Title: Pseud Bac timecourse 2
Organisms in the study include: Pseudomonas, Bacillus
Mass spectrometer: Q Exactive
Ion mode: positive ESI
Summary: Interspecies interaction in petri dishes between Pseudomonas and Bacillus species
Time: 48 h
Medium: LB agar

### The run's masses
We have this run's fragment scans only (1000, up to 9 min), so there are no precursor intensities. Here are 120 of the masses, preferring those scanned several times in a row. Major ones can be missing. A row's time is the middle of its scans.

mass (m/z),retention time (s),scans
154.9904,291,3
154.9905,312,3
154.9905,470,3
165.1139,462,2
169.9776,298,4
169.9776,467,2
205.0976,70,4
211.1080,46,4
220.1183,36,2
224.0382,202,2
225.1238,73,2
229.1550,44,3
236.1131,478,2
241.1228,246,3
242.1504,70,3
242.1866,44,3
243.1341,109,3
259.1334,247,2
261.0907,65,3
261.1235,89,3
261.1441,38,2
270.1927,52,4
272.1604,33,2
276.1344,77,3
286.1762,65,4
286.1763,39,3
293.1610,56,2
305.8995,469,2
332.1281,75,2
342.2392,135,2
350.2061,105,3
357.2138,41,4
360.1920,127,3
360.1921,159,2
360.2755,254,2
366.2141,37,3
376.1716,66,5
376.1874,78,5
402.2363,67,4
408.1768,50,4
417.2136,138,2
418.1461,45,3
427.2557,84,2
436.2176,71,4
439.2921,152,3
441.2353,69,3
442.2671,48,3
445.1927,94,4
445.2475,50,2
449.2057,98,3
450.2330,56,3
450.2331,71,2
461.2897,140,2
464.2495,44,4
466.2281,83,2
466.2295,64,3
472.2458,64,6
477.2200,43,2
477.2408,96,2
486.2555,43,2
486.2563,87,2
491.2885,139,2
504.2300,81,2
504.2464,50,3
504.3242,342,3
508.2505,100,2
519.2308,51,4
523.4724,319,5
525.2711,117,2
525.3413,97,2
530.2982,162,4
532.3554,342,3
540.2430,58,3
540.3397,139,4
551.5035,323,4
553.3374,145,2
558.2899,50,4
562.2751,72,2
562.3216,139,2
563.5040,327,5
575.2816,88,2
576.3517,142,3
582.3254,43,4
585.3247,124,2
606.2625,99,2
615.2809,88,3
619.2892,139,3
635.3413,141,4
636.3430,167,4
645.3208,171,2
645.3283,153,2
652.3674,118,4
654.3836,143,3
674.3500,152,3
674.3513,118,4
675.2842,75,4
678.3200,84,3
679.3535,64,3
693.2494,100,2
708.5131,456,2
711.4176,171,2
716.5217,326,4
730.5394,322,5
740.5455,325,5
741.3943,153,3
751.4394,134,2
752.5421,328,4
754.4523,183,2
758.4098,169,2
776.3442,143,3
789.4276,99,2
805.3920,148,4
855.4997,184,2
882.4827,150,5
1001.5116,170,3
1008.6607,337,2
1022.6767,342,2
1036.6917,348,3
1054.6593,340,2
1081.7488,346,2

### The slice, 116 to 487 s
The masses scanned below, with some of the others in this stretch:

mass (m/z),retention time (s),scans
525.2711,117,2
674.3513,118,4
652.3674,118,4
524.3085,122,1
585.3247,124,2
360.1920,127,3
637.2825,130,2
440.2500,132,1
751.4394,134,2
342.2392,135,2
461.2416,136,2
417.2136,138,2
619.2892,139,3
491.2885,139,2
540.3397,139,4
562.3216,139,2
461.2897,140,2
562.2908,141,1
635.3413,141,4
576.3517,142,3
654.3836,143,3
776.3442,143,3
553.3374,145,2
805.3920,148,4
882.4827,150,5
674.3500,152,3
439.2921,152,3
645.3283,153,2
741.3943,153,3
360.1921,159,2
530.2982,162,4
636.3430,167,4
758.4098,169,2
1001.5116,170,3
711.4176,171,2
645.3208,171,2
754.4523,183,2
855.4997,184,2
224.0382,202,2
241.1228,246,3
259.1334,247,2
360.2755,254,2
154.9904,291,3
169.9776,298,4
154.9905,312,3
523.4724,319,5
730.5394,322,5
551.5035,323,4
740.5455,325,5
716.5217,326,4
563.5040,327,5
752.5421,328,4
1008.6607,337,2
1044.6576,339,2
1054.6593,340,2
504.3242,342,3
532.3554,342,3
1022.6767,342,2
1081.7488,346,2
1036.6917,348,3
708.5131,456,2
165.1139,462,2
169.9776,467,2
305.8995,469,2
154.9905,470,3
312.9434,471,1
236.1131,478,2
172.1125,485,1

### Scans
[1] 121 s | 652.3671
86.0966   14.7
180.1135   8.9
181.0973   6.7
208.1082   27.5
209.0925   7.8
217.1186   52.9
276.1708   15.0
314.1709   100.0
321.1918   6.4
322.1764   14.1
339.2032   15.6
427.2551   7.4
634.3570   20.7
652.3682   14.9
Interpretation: Likely formula C30H49N7O9 ([M+H]+, ion C30H50N7O9+). (p = 0.98). Likely class: Polypeptides.
Chance of each structure for C30H49N7O9 [M+H]+:
- CC(C)CC(NC(=O)C1CCCN1C(=O)C(N)CCC(N)=O)C(=O)N1CCCC1C(=O)N1CCCC1C(=O)NC(C(=O)O)C(C)O (in silico) (16%)
- not listed (84%)
Fragment ions:
- m/z 86.0966 C5H12N+
- m/z 180.1135 C9H14N3O+
- m/z 181.0973 C9H13N2O2+
- m/z 208.1082 C10H14N3O2+
- m/z 209.0925 C10H13N2O3+
- m/z 217.1186 C9H17N2O4+
- m/z 276.1708 C15H22N3O2+
- m/z 314.1709 C14H24N3O5+
- m/z 427.2551 C20H35N4O6+
- m/z 634.3570 C30H48N7O8+ (loss of H2O)
- m/z 652.3682 precursor

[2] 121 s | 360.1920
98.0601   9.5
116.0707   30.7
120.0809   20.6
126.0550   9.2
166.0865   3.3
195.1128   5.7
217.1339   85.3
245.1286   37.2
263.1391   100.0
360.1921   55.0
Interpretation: The ion is C19H26N3O4+. (p = 1.00).
Fragment ions:
- m/z 98.0601 C5H8NO+
- m/z 116.0707 C5H10NO2+
- m/z 120.0809 C8H10N+
- m/z 126.0550 C6H8NO2+
- m/z 195.1128 C10H15N2O2+
- m/z 217.1339 C13H17N2O+
- m/z 245.1286 C14H17N2O2+
- m/z 263.1391 C14H19N2O3+ (loss of C5H7NO)
- m/z 360.1921 precursor

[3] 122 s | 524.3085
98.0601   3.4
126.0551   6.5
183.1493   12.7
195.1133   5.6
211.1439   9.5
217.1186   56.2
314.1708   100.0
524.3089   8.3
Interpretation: Likely formula C25H41N5O7 ([M+H]+, ion C25H42N5O7+). (p = 1.00). Likely class: Polypeptides.
Chance of each structure for C25H41N5O7 [M+H]+:
- CCC(C)C(NC(=O)C1CCCN1)C(=O)N1CCCC1C(=O)N1CCCC1C(=O)NC(C(=O)O)C(C)O (in silico) (16%)
- CC(C)CC(NC(=O)C1CCCN1)C(=O)N1CCCC1C(=O)N1CCCC1C(=O)NC(C(=O)O)C(C)O (in silico) (8%)
- not listed (76%)
Fragment ions:
- m/z 126.0551 C6H8NO2+
- m/z 183.1493 C10H19N2O+
- m/z 195.1133 C10H15N2O2+
- m/z 211.1439 C11H19N2O2+
- m/z 217.1186 C9H17N2O4+
- m/z 314.1708 C14H24N3O5+
- m/z 524.3089 precursor

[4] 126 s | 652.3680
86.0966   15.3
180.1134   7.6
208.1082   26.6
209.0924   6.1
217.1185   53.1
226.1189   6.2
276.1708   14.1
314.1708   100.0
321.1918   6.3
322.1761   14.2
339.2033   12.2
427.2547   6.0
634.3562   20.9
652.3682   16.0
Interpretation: Likely formula C30H49N7O9 ([M+H]+, ion C30H50N7O9+). (p = 0.98). Likely class: Polypeptides.
Chance of each structure for C30H49N7O9 [M+H]+:
- CC(C)CC(NC(=O)C1CCCN1C(=O)C(N)CCC(N)=O)C(=O)N1CCCC1C(=O)N1CCCC1C(=O)NC(C(=O)O)C(C)O (in silico) (16%)
- not listed (84%)
Fragment ions:
- m/z 86.0966 C5H12N+
- m/z 180.1134 C9H14N3O+
- m/z 208.1082 C10H14N3O2+
- m/z 209.0924 C10H13N2O3+
- m/z 217.1185 C9H17N2O4+
- m/z 226.1189 C10H16N3O3+
- m/z 276.1708 C15H22N3O2+
- m/z 314.1708 C14H24N3O5+
- m/z 322.1761 C16H24N3O4+
- m/z 427.2547 C20H35N4O6+
- m/z 634.3562 C30H48N7O8+ (loss of H2O)
- m/z 652.3682 precursor

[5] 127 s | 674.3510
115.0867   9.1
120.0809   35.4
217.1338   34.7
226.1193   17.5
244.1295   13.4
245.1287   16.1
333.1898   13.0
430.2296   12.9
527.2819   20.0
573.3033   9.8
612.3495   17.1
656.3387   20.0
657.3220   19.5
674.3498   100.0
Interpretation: Comes out with scan 1, and the two masses fit one molecule, C30H49N7O9, as [M+H]+ there and [M+Na]+ here. So this ion is probably C30H49N7NaO9+.
Fragment ions:
- m/z 115.0867 C5H11N2O+
- m/z 120.0809 C8H10N+
- m/z 217.1338 C13H17N2O+
- m/z 226.1193 C10H16N3O3+
- m/z 245.1287 C14H17N2O2+
- m/z 612.3495 C29H47N7NaO6+ (loss of CH2O3)
- m/z 656.3387 C30H47N7NaO8+ (loss of H2O)
- m/z 657.3220 C30H46N6NaO9+ (loss of NH3)
- m/z 674.3498 precursor

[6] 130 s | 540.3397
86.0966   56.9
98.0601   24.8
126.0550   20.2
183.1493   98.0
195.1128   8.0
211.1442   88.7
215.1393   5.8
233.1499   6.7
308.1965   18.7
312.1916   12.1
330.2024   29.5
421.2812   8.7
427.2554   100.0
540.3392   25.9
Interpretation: Likely formula C26H45N5O7 ([M+H]+, ion C26H46N5O7+). (p = 1.00). Likely class: Polypeptides.
Chance of each structure for C26H45N5O7 [M+H]+:
- CCC(C)C(N)C(=O)N1CCCC1C(=O)N1CCCC1C(=O)NC(CC(C)C)C(=O)NC(C(=O)O)C(C)O (46%)
- CCC(C)C(N)C(=O)N1CCCC1C(=O)N1CCCC1C(=O)NC(C(=O)NC(C(=O)O)C(C)O)C(C)CC (in silico) (4%)
- CC(C)CC(N)C(=O)N1CCCC1C(=O)N1CCCC1C(=O)NC(CC(C)C)C(=O)NC(C(=O)O)C(C)O (in silico) (3%)
- not listed (47%)
Fragment ions:
- m/z 86.0966 C5H12N+
- m/z 98.0601 C5H8NO+
- m/z 126.0550 C6H8NO2+
- m/z 183.1493 C10H19N2O+
- m/z 195.1128 C10H15N2O2+
- m/z 211.1442 C11H19N2O2+
- m/z 215.1393 C10H19N2O3+
- m/z 233.1499 C10H21N2O4+
- m/z 308.1965 C16H26N3O3+
- m/z 312.1916 C15H26N3O4+
- m/z 330.2024 C15H28N3O5+
- m/z 421.2812 C22H37N4O4+
- m/z 427.2554 C20H35N4O6+
- m/z 540.3392 precursor

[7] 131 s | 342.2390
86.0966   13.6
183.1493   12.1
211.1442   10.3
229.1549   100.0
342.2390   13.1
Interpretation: Level 2: diprotin A | C17H31N3O4 | [M+H]+ | CCC(C)C(N)C(=O)N1CCCC1C(=O)NC(C(=O)O)C(C)CC Regioisomers cannot be ruled out by MS2. Compound class: Organic acids and derivatives > Carboxylic acids and derivatives.
Fragment ions:
- m/z 86.0966 C5H12N+
- m/z 183.1493 C10H19N2O+
- m/z 211.1442 C11H19N2O2+
- m/z 229.1549 C11H21N2O3+
- m/z 342.2390 precursor

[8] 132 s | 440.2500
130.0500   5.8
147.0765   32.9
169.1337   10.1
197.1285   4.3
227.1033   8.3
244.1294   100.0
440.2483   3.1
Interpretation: Likely formula C20H33N5O6 ([M+H]+, ion C20H34N5O6+). (p = 1.00). Likely class: Polypeptides.
Chance of each structure for C20H33N5O6 [M+H]+:
- CC(C)C(NC(=O)C1CCCN1)C(=O)N1CCCC1C(=O)NC(CCC(N)=O)C(=O)O (in silico) (24%)
- not listed (76%)
Fragment ions:
- m/z 130.0500 C5H8NO3+
- m/z 147.0765 C5H11N2O3+
- m/z 169.1337 C9H17N2O+
- m/z 197.1285 C10H17N2O2+
- m/z 227.1033 C10H15N2O4+
- m/z 244.1294 C10H18N3O4+
- m/z 440.2483 precursor

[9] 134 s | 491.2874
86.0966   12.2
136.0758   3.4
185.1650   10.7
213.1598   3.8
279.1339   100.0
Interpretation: Likely formula C25H38N4O6 ([M+H]+, ion C25H39N4O6+). (p = 1.00).
Chance of each structure for C25H38N4O6 [M+H]+:
- CCC(C)C(NC(=O)C(N)C(C)C)C(=O)N1CCCC1C(=O)NC(Cc1ccc(O)cc1)C(=O)O (in silico) (5%)
- CC(C)CC(N)C(=O)NC(C(=O)N1CCCC1C(=O)NC(Cc1ccc(O)cc1)C(=O)O)C(C)C (in silico) (3%)
- CCC(C)C(N)C(=O)NC(C(=O)N1CCCC1C(=O)NC(Cc1ccc(O)cc1)C(=O)O)C(C)C (in silico) (3%)
- CC(C)CC(NC(=O)C(N)C(C)C)C(=O)N1CCCC1C(=O)NC(Cc1ccc(O)cc1)C(=O)O (in silico) (3%)
- not listed (86%)
Fragment ions:
- m/z 86.0966 C5H12N+
- m/z 185.1650 C10H21N2O+
- m/z 279.1339 C14H19N2O4+

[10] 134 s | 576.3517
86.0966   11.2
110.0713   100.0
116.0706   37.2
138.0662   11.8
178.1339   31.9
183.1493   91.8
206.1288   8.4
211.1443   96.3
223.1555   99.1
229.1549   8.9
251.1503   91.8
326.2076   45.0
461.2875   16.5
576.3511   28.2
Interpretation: Likely formula C28H45N7O6 ([M+H]+, ion C28H46N7O6+). (p = 1.00). Likely class: Polypeptides.
Fragment ions:
- m/z 86.0966 C5H12N+
- m/z 110.0713 C5H8N3+
- m/z 116.0706 C5H10NO2+
- m/z 138.0662 C6H8N3O+
- m/z 178.1339 C10H16N3+
- m/z 183.1493 C10H19N2O+
- m/z 206.1288 C11H16N3O+
- m/z 211.1443 C11H19N2O2+
- m/z 223.1555 C11H19N4O+
- m/z 229.1549 C11H21N2O3+
- m/z 461.2875 C23H37N6O4+
- m/z 576.3511 precursor

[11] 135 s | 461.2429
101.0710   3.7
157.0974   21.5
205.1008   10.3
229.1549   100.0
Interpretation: The ion is C20H37N4O6S+. (p = 0.99). Likely class: Carboxylic acids and derivatives.
Fragment ions:
- m/z 157.0974 C7H13N2O2+
- m/z 229.1549 C11H21N2O3+

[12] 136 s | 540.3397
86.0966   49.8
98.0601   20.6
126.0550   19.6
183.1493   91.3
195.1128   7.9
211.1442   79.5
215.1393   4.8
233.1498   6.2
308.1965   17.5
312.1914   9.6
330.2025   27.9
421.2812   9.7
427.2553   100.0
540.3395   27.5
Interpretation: Likely formula C26H45N5O7 ([M+H]+, ion C26H46N5O7+). (p = 1.00). Likely class: Polypeptides.
Chance of each structure for C26H45N5O7 [M+H]+:
- CCC(C)C(N)C(=O)N1CCCC1C(=O)N1CCCC1C(=O)NC(CC(C)C)C(=O)NC(C(=O)O)C(C)O (46%)
- CCC(C)C(N)C(=O)N1CCCC1C(=O)N1CCCC1C(=O)NC(C(=O)NC(C(=O)O)C(C)O)C(C)CC (in silico) (4%)
- CC(C)CC(N)C(=O)N1CCCC1C(=O)N1CCCC1C(=O)NC(CC(C)C)C(=O)NC(C(=O)O)C(C)O (in silico) (3%)
- not listed (47%)
Fragment ions:
- m/z 86.0966 C5H12N+
- m/z 98.0601 C5H8NO+
- m/z 126.0550 C6H8NO2+
- m/z 183.1493 C10H19N2O+
- m/z 195.1128 C10H15N2O2+
- m/z 211.1442 C11H19N2O2+
- m/z 215.1393 C10H19N2O3+
- m/z 233.1498 C10H21N2O4+
- m/z 308.1965 C16H26N3O3+
- m/z 312.1914 C15H26N3O4+
- m/z 330.2025 C15H28N3O5+
- m/z 421.2812 C22H37N4O4+
- m/z 427.2553 C20H35N4O6+
- m/z 540.3395 precursor

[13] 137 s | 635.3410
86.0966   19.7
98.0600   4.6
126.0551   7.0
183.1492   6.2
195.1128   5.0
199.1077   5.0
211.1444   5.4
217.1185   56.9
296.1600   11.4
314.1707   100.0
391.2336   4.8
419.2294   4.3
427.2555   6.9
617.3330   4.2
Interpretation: Likely formula C30H46N6O9 ([M+H]+, ion C30H47N6O9+). (p = 0.94).
Chance of each structure for C30H46N6O9 [M+H]+:
- CC(C)CC(NC(=O)C1CCCN1C(=O)C1CCC(=O)N1)C(=O)N1CCCC1C(=O)N1CCCC1C(=O)NC(C(=O)O)C(C)O (in silico) (13%)
- CCC(C)C(NC(=O)C1CCCN1C(=O)C1CCC(=O)N1)C(=O)N1CCCC1C(=O)N1CCCC1C(=O)NC(C(=O)O)C(C)O (in silico) (3%)
- not listed (84%)
Fragment ions:
- m/z 86.0966 C5H12N+
- m/z 98.0600 C5H8NO+
- m/z 126.0551 C6H8NO2+
- m/z 183.1492 C10H19N2O+
- m/z 195.1128 C10H15N2O2+
- m/z 199.1077 C9H15N2O3+
- m/z 211.1444 C11H19N2O2+
- m/z 217.1185 C9H17N2O4+
- m/z 296.1600 C14H22N3O4+
- m/z 314.1707 C14H24N3O5+
- m/z 427.2555 C20H35N4O6+

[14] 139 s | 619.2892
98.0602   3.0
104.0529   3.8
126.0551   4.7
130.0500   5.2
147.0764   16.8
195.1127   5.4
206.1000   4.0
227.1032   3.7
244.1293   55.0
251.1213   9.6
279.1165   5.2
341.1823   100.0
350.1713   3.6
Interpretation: Likely formula C29H42N6O7S ([M+H]+, ion C29H43N6O7S+). (p = 0.98). Likely class: Polypeptides.
Chance of each structure for C29H42N6O7S [M+H]+:
- CSCCC(N)C(=O)NC(Cc1ccccc1)C(=O)N1CCCC1C(=O)N1CCCC1C(=O)NC(CCC(N)=O)C(=O)O (in silico) (22%)
- not listed (78%)
Fragment ions:
- m/z 126.0551 C6H8NO2+
- m/z 130.0500 C5H8NO3+
- m/z 147.0764 C5H11N2O3+
- m/z 195.1127 C10H15N2O2+
- m/z 206.1000 C12H16NS+
- m/z 244.1293 C10H18N3O4+
- m/z 251.1213 C13H19N2OS+
- m/z 341.1823 C15H25N4O5+

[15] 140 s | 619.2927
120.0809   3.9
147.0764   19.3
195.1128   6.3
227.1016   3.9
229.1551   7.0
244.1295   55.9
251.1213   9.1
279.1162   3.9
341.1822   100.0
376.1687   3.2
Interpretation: Likely formula C29H42N6O7S ([M+H]+, ion C29H43N6O7S+). (p = 0.97). Likely class: Polypeptides.
Chance of each structure for C29H42N6O7S [M+H]+:
- CSCCC(N)C(=O)NC(Cc1ccccc1)C(=O)N1CCCC1C(=O)N1CCCC1C(=O)NC(CCC(N)=O)C(=O)O (in silico) (22%)
- not listed (78%)
Fragment ions:
- m/z 147.0764 C5H11N2O3+
- m/z 195.1128 C10H15N2O2+
- m/z 229.1551 C11H21N2O3+
- m/z 244.1295 C10H18N3O4+
- m/z 251.1213 C13H19N2OS+
- m/z 341.1822 C15H25N4O5+

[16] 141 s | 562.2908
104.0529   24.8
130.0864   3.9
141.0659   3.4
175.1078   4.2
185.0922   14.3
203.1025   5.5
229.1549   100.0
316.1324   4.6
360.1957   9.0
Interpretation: Likely formula C24H43N5O8S ([M+H]+, ion C24H44N5O8S+). (p = 0.90).
Fragment ions:
- m/z 104.0529 C4H10NS+
- m/z 175.1078 C7H15N2O3+
- m/z 185.0922 C8H13N2O3+
- m/z 203.1025 C8H15N2O4+
- m/z 229.1549 C11H21N2O3+
- m/z 316.1324 C13H22N3O4S+
- m/z 360.1957 C16H30N3O4S+

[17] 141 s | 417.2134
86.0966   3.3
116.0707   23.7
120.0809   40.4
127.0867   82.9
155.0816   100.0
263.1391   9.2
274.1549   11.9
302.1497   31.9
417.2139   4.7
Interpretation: Likely formula C21H28N4O5 ([M+H]+, ion C21H29N4O5+). (p = 0.99). Likely class: Polypeptides.
Chance of each structure for C21H28N4O5 [M+H]+:
- NCC(=O)N1CCCC1C(=O)NC(Cc1ccccc1)C(=O)N1CCCC1C(=O)O (in silico) (21%)
- not listed (79%)
Fragment ions:
- m/z 116.0707 C5H10NO2+
- m/z 120.0809 C8H10N+
- m/z 127.0867 C6H11N2O+
- m/z 155.0816 C7H11N2O2+
- m/z 263.1391 C14H19N2O3+
- m/z 274.1549 C15H20N3O2+
- m/z 302.1497 C16H20N3O3+
- m/z 417.2139 precursor

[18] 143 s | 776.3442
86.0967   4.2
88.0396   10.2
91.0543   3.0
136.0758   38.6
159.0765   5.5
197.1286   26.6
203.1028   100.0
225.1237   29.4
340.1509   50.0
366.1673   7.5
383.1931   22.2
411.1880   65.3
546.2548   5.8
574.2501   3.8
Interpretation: Likely formula C35H49N7O13 ([M+H]+, ion C35H50N7O13+). (p = 0.94). Likely class: Polypeptides.
Chance of each structure for C35H49N7O13 [M+H]+:
- CC(C)CC(NC(=O)C1CCC(=O)N1)C(=O)NC(CC(=O)O)C(=O)NC(C)C(=O)NC(Cc1ccc(O)cc1)C(=O)N1CCCC1C(=O)NC(CO)C(=O)O (in silico) (10%)
- not listed (90%)
Fragment ions:
- m/z 86.0967 C5H12N+
- m/z 88.0396 C3H6NO2+
- m/z 136.0758 C8H10NO+
- m/z 159.0765 C6H11N2O3+
- m/z 197.1286 C10H17N2O2+
- m/z 203.1028 C8H15N2O4+
- m/z 225.1237 C11H17N2O3+

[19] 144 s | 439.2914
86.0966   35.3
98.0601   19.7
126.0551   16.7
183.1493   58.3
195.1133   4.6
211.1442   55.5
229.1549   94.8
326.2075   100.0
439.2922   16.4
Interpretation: Likely formula C22H38N4O5 ([M+H]+, ion C22H39N4O5+). (p = 0.98).
Chance of each structure for C22H38N4O5 [M+H]+:
- CC(C)CC(N)C(=O)N1CCCC1C(=O)N1CCCC1C(=O)NC(CC(C)C)C(=O)O (9%)
- CCC(C)C(N)C(=O)N1CCCC1C(=O)N1CCCC1C(=O)NC(CC(C)C)C(=O)O (in silico) (7%)
- CCC(C)C(NC(=O)C1CCCN1C(=O)C1CCCN1C(=O)C(N)CC(C)C)C(=O)O (in silico) (4%)
- CCC(C)C(N)C(=O)N1CCCC1C(=O)N1CCCC1C(=O)NC(C(=O)O)C(C)CC (in silico) (4%)
- not listed (76%)
Fragment ions:
- m/z 86.0966 C5H12N+
- m/z 98.0601 C5H8NO+
- m/z 126.0551 C6H8NO2+
- m/z 183.1493 C10H19N2O+
- m/z 195.1133 C10H15N2O2+
- m/z 211.1442 C11H19N2O2+
- m/z 229.1549 C11H21N2O3+
- m/z 326.2075 C16H28N3O4+
- m/z 439.2922 precursor

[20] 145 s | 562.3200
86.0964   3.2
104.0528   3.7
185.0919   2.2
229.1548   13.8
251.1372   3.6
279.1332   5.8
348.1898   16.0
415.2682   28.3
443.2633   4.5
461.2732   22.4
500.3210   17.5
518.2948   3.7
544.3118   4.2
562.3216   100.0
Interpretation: This mass peaks at the same time as that of scan 6, and the two masses fit one molecule, C26H45N5O7, as [M+H]+ there and [M+Na]+ here. [M+Na]+ of C26H45N5O7; a weak lead is CCC(C)C(N)C(=O)N1CCCC1C(=O)N1CCCC1C(=O)NC(CC(C)C)C(=O)NC(C(=O)O)C(C)O or something close to it. (p = 0.52).
Chance of each structure for C26H45N5O7 [M+Na]+:
- CCC(C)C(N)C(=O)N1CCCC1C(=O)N1CCCC1C(=O)NC(CC(C)C)C(=O)NC(C(=O)O)C(C)O (26%)
- CCC(C)C(N)C(=O)N1CCCC1C(=O)N1CCCC1C(=O)NC(C(=O)NC(C(=O)O)C(C)O)C(C)CC (in silico) (5%)
- CC(C)CC(N)C(=O)N1CCCC1C(=O)N1CCCC1C(=O)NC(CC(C)C)C(=O)NC(C(=O)O)C(C)O (in silico) (3%)
- CCC(C)C(NC(=O)C1CCCN1C(=O)C1CCCN1C(=O)C(N)CC(C)C)C(=O)NC(C(=O)O)C(C)O (in silico) (3%)
- not listed (63%)
Fragment ions:
- m/z 86.0964 C5H12N+
- m/z 185.0919 C8H13N2O3+
- m/z 229.1548 C11H21N2O3+
- m/z 251.1372 C11H20N2NaO3+
- m/z 279.1332 C14H19N2O4+
- m/z 348.1898 C16H27N3NaO4+
- m/z 443.2633 C22H36N4NaO4+
- m/z 461.2732 C22H38N4NaO5+
- m/z 500.3210 C25H43N5NaO4+ (loss of CH2O3)
- m/z 518.2948 C24H41N5NaO6+ (loss of C2H4O)
- m/z 544.3118 C26H43N5NaO6+ (loss of H2O)
- m/z 562.3216 precursor

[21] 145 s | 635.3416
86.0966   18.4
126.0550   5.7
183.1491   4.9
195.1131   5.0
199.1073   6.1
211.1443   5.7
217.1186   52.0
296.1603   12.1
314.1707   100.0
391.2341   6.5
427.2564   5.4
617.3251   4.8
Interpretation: Likely formula C30H46N6O9 ([M+H]+, ion C30H47N6O9+). (p = 0.94).
Chance of each structure for C30H46N6O9 [M+H]+:
- CC(C)CC(NC(=O)C1CCCN1C(=O)C1CCC(=O)N1)C(=O)N1CCCC1C(=O)N1CCCC1C(=O)NC(C(=O)O)C(C)O (in silico) (13%)
- CCC(C)C(NC(=O)C1CCCN1C(=O)C1CCC(=O)N1)C(=O)N1CCCC1C(=O)N1CCCC1C(=O)NC(C(=O)O)C(C)O (in silico) (3%)
- not listed (84%)
Fragment ions:
- m/z 86.0966 C5H12N+
- m/z 126.0550 C6H8NO2+
- m/z 183.1491 C10H19N2O+
- m/z 195.1131 C10H15N2O2+
- m/z 199.1073 C9H15N2O3+
- m/z 211.1443 C11H19N2O2+
- m/z 217.1186 C9H17N2O4+
- m/z 296.1603 C14H22N3O4+
- m/z 314.1707 C14H24N3O5+
- m/z 427.2564 C20H35N4O6+

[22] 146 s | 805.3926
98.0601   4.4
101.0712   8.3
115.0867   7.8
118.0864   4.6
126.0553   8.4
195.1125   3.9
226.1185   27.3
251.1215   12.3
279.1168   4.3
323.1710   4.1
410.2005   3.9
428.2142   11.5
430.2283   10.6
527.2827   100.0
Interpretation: Likely formula C37H56N8O10S ([M+H]+, ion C37H57N8O10S+). (p = 0.92).
Chance of each structure for C37H56N8O10S [M+H]+:
- CSCCC(N)C(=O)NC(Cc1ccccc1)C(=O)N1CCCC1C(=O)N1CCCC1C(=O)NC(CCC(N)=O)C(=O)NC(CO)C(=O)NC(C(=O)O)C(C)C (in silico) (19%)
- not listed (81%)
Fragment ions:
- m/z 98.0601 C5H8NO+
- m/z 101.0712 C4H9N2O+
- m/z 115.0867 C5H11N2O+
- m/z 118.0864 C5H12NO2+
- m/z 126.0553 C6H8NO2+
- m/z 226.1185 C10H16N3O3+

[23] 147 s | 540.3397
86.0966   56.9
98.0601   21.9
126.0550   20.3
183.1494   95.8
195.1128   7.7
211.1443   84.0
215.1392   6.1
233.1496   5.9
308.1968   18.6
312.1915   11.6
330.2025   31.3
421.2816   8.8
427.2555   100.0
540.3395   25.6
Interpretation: Appears at about the same time as scan 20, and together they fit one molecule, C26H45N5O7, as [M+Na]+ there and [M+H]+ here. So this ion is probably C26H46N5O7+.
Chance of each structure for C26H45N5O7 [M+H]+:
- CCC(C)C(N)C(=O)N1CCCC1C(=O)N1CCCC1C(=O)NC(CC(C)C)C(=O)NC(C(=O)O)C(C)O (46%)
- CCC(C)C(N)C(=O)N1CCCC1C(=O)N1CCCC1C(=O)NC(C(=O)NC(C(=O)O)C(C)O)C(C)CC (in silico) (4%)
- CC(C)CC(N)C(=O)N1CCCC1C(=O)N1CCCC1C(=O)NC(CC(C)C)C(=O)NC(C(=O)O)C(C)O (in silico) (3%)
- not listed (47%)
Fragment ions:
- m/z 86.0966 C5H12N+
- m/z 98.0601 C5H8NO+
- m/z 126.0550 C6H8NO2+
- m/z 183.1494 C10H19N2O+
- m/z 195.1128 C10H15N2O2+
- m/z 211.1443 C11H19N2O2+
- m/z 215.1392 C10H19N2O3+
- m/z 233.1496 C10H21N2O4+
- m/z 308.1968 C16H26N3O3+
- m/z 312.1915 C15H26N3O4+
- m/z 330.2025 C15H28N3O5+
- m/z 421.2816 C22H37N4O4+
- m/z 427.2555 C20H35N4O6+
- m/z 540.3395 precursor

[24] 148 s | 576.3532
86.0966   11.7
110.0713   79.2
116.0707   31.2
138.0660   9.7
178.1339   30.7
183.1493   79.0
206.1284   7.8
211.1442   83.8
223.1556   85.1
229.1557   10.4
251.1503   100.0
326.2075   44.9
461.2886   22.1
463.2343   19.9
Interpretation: Likely formula C28H45N7O6 ([M+H]+, ion C28H46N7O6+). (p = 0.99). Likely class: Polypeptides.
Fragment ions:
- m/z 86.0966 C5H12N+
- m/z 110.0713 C5H8N3+
- m/z 116.0707 C5H10NO2+
- m/z 138.0660 C6H8N3O+
- m/z 178.1339 C10H16N3+
- m/z 183.1493 C10H19N2O+
- m/z 206.1284 C11H16N3O+
- m/z 211.1442 C11H19N2O2+
- m/z 223.1556 C11H19N4O+
- m/z 229.1557 C11H21N2O3+
- m/z 326.2075 C16H28N3O4+

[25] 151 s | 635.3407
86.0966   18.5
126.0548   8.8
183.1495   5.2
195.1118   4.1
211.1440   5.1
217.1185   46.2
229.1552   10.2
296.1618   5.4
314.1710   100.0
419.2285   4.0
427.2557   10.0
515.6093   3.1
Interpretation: Likely formula C30H46N6O9 ([M+H]+, ion C30H47N6O9+). (p = 0.93). Likely class: Polypeptides.
Chance of each structure for C30H46N6O9 [M+H]+:
- CC(C)CC(NC(=O)C1CCCN1C(=O)C1CCC(=O)N1)C(=O)N1CCCC1C(=O)N1CCCC1C(=O)NC(C(=O)O)C(C)O (in silico) (13%)
- CCC(C)C(NC(=O)C1CCCN1C(=O)C1CCC(=O)N1)C(=O)N1CCCC1C(=O)N1CCCC1C(=O)NC(C(=O)O)C(C)O (in silico) (3%)
- not listed (84%)
Fragment ions:
- m/z 86.0966 C5H12N+
- m/z 126.0548 C6H8NO2+
- m/z 183.1495 C10H19N2O+
- m/z 211.1440 C11H19N2O2+
- m/z 217.1185 C9H17N2O4+
- m/z 229.1552 C11H21N2O3+
- m/z 314.1710 C14H24N3O5+
- m/z 427.2557 C20H35N4O6+

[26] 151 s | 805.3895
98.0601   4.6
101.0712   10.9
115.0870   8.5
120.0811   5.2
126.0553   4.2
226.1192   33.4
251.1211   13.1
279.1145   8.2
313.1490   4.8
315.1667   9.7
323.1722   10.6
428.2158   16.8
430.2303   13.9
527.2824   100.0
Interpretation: Likely formula C37H56N8O10S ([M+H]+, ion C37H57N8O10S+). (p = 0.92).
Chance of each structure for C37H56N8O10S [M+H]+:
- CSCCC(N)C(=O)NC(Cc1ccccc1)C(=O)N1CCCC1C(=O)N1CCCC1C(=O)NC(CCC(N)=O)C(=O)NC(CO)C(=O)NC(C(=O)O)C(C)C (in silico) (19%)
- not listed (81%)
Fragment ions:
- m/z 98.0601 C5H8NO+
- m/z 101.0712 C4H9N2O+
- m/z 115.0870 C5H11N2O+
- m/z 120.0811 C8H10N+
- m/z 126.0553 C6H8NO2+
- m/z 226.1192 C10H16N3O3+
- m/z 279.1145 C10H15N8S+

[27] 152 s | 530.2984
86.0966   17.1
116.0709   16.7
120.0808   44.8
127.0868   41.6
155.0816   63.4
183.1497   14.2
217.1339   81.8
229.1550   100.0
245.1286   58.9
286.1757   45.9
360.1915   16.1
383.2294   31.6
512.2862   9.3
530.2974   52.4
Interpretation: Likely formula C27H39N5O6 ([M+H]+, ion C27H40N5O6+). (p = 0.96).
Fragment ions:
- m/z 86.0966 C5H12N+
- m/z 116.0709 C5H10NO2+
- m/z 120.0808 C8H10N+
- m/z 127.0868 C6H11N2O+
- m/z 155.0816 C7H11N2O2+
- m/z 183.1497 C10H19N2O+
- m/z 217.1339 C13H17N2O+
- m/z 229.1550 C11H21N2O3+
- m/z 245.1286 C14H17N2O2+
- m/z 286.1757 C13H24N3O4+
- m/z 360.1915 C19H26N3O4+
- m/z 383.2294 C18H31N4O5+
- m/z 512.2862 C27H38N5O5+ (loss of H2O)
- m/z 530.2974 precursor

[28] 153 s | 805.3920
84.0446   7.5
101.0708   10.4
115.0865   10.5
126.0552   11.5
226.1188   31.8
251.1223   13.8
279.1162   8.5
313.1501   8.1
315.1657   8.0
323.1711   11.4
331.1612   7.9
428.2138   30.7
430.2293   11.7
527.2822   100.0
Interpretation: Likely formula C37H56N8O10S ([M+H]+, ion C37H57N8O10S+). (p = 0.93).
Chance of each structure for C37H56N8O10S [M+H]+:
- CSCCC(N)C(=O)NC(Cc1ccccc1)C(=O)N1CCCC1C(=O)N1CCCC1C(=O)NC(CCC(N)=O)C(=O)NC(CO)C(=O)NC(C(=O)O)C(C)C (in silico) (19%)
- not listed (81%)
Fragment ions:
- m/z 84.0446 C4H6NO+
- m/z 101.0708 C4H9N2O+
- m/z 115.0865 C5H11N2O+
- m/z 126.0552 C6H8NO2+
- m/z 226.1188 C10H16N3O3+

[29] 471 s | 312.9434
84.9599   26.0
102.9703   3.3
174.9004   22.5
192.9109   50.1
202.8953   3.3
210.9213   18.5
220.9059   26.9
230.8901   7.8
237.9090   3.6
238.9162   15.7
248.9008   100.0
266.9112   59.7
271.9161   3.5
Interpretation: Likely inorganic or metal-containing ion. (p = 0.80)

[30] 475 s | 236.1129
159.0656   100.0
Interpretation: [M+NH4]+ of C9H14O6; best candidate, uncertain: triacetin, CC(=O)OCC(COC(C)=O)OC(C)=O. (p = 0.61).
Chance of each structure for C9H14O6 [M+NH4]+:
- triacetin, CC(=O)OCC(COC(C)=O)OC(C)=O (61%)
- not listed (39%)
Fragment ions:
- m/z 159.0656 C7H11O4+ (loss of C2H7NO2)

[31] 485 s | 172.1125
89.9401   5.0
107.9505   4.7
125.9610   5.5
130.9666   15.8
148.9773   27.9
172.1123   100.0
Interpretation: Likely inorganic or metal-containing ion. (p = 0.80)

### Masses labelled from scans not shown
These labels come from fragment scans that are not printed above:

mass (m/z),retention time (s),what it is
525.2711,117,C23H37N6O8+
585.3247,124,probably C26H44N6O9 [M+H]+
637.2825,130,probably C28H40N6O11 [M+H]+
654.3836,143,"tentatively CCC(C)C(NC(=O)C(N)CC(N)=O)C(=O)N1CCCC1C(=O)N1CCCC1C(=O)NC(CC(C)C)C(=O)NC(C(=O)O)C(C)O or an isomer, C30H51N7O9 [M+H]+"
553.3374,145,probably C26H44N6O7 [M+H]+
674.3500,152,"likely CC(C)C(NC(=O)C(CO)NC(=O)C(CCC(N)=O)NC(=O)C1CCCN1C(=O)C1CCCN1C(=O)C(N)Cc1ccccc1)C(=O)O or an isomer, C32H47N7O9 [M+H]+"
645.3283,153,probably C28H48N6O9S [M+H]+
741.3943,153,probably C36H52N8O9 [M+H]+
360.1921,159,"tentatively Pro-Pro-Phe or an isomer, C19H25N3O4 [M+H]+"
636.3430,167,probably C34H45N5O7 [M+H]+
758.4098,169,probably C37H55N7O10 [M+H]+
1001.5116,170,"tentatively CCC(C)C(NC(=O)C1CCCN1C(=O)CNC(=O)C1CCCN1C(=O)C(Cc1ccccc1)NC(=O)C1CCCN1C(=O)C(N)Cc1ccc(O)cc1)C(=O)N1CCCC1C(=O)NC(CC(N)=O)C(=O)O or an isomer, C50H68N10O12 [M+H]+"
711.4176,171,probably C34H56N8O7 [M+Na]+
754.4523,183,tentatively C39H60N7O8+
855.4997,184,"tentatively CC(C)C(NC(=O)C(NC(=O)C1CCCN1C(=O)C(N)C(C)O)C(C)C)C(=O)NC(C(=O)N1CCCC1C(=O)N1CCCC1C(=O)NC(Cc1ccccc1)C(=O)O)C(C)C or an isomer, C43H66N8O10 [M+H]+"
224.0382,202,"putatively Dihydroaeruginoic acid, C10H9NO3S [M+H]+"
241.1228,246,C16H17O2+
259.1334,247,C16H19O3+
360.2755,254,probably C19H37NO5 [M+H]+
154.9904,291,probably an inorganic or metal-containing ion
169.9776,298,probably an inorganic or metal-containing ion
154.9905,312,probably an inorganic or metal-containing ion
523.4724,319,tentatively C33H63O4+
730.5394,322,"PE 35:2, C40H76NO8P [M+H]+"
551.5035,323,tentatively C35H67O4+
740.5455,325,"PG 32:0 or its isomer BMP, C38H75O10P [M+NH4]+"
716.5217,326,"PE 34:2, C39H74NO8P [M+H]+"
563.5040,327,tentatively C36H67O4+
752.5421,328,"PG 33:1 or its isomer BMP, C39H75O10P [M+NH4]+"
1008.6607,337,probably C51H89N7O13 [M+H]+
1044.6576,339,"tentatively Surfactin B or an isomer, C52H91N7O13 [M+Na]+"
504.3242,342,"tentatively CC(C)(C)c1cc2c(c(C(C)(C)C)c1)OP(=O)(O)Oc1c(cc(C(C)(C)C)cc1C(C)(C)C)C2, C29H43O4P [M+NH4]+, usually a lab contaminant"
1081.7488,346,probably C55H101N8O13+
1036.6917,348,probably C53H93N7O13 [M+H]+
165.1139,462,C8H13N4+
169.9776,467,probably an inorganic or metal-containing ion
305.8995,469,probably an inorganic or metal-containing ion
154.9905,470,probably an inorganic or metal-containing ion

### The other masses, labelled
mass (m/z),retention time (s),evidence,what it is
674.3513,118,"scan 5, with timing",probably [M+Na]+ of the molecule that gives 652.3674 (C30H49N7O9)
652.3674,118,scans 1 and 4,probably C30H49N7O9 [M+H]+
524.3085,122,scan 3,probably C25H41N5O7 [M+H]+
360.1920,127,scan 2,C19H26N3O4+
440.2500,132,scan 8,probably C20H33N5O6 [M+H]+
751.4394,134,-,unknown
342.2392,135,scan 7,"putatively diprotin A or an isomer, C17H31N3O4 [M+H]+"
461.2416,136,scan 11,C20H37N4O6S+
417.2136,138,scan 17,probably C21H28N4O5 [M+H]+
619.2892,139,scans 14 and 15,probably C29H42N6O7S [M+H]+
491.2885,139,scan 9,probably C25H38N4O6 [M+H]+
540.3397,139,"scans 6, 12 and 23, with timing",probably [M+H]+ of the molecule that gives 562.3216 (C26H45N5O7)
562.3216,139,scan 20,"tentatively CCC(C)C(N)C(=O)N1CCCC1C(=O)N1CCCC1C(=O)NC(CC(C)C)C(=O)NC(C(=O)O)C(C)O or an isomer, C26H45N5O7 [M+Na]+"
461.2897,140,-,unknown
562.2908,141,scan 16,probably C24H43N5O8S [M+H]+
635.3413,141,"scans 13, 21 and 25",probably C30H46N6O9 [M+H]+
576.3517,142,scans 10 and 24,probably C28H45N7O6 [M+H]+
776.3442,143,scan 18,probably C35H49N7O13 [M+H]+
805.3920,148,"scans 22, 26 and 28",probably C37H56N8O10S [M+H]+
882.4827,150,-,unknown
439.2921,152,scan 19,probably C22H38N4O5 [M+H]+
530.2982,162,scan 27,probably C27H39N5O6 [M+H]+
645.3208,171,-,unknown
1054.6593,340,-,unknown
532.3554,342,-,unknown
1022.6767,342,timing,probably [M+H]+ of the molecule that gives 1044.6576 (tentatively Surfactin B or an isomer)
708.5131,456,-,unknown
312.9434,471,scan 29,probably an inorganic or metal-containing ion
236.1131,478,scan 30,"tentatively triacetin, C9H14O6 [M+NH4]+"
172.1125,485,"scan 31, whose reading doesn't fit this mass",unknown

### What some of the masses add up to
- At 118 s, 2 masses probably come from one molecule, C30H49N7O9: 652.3674 [M+H]+ and 674.3513 [M+Na]+.
- At 139 s, 2 masses probably come from one molecule, tentatively CCC(C)C(N)C(=O)N1CCCC1C(=O)N1CCCC1C(=O)NC(CC(C)C)C(=O)NC(C(=O)O)C(C)O or an isomer (C26H45N5O7): 562.3216 [M+Na]+ and 540.3397 [M+H]+.
- At 339 s, 2 masses probably come from one molecule, tentatively Surfactin B or an isomer (C52H91N7O13): 1044.6576 [M+Na]+ and 1022.6767 [M+H]+.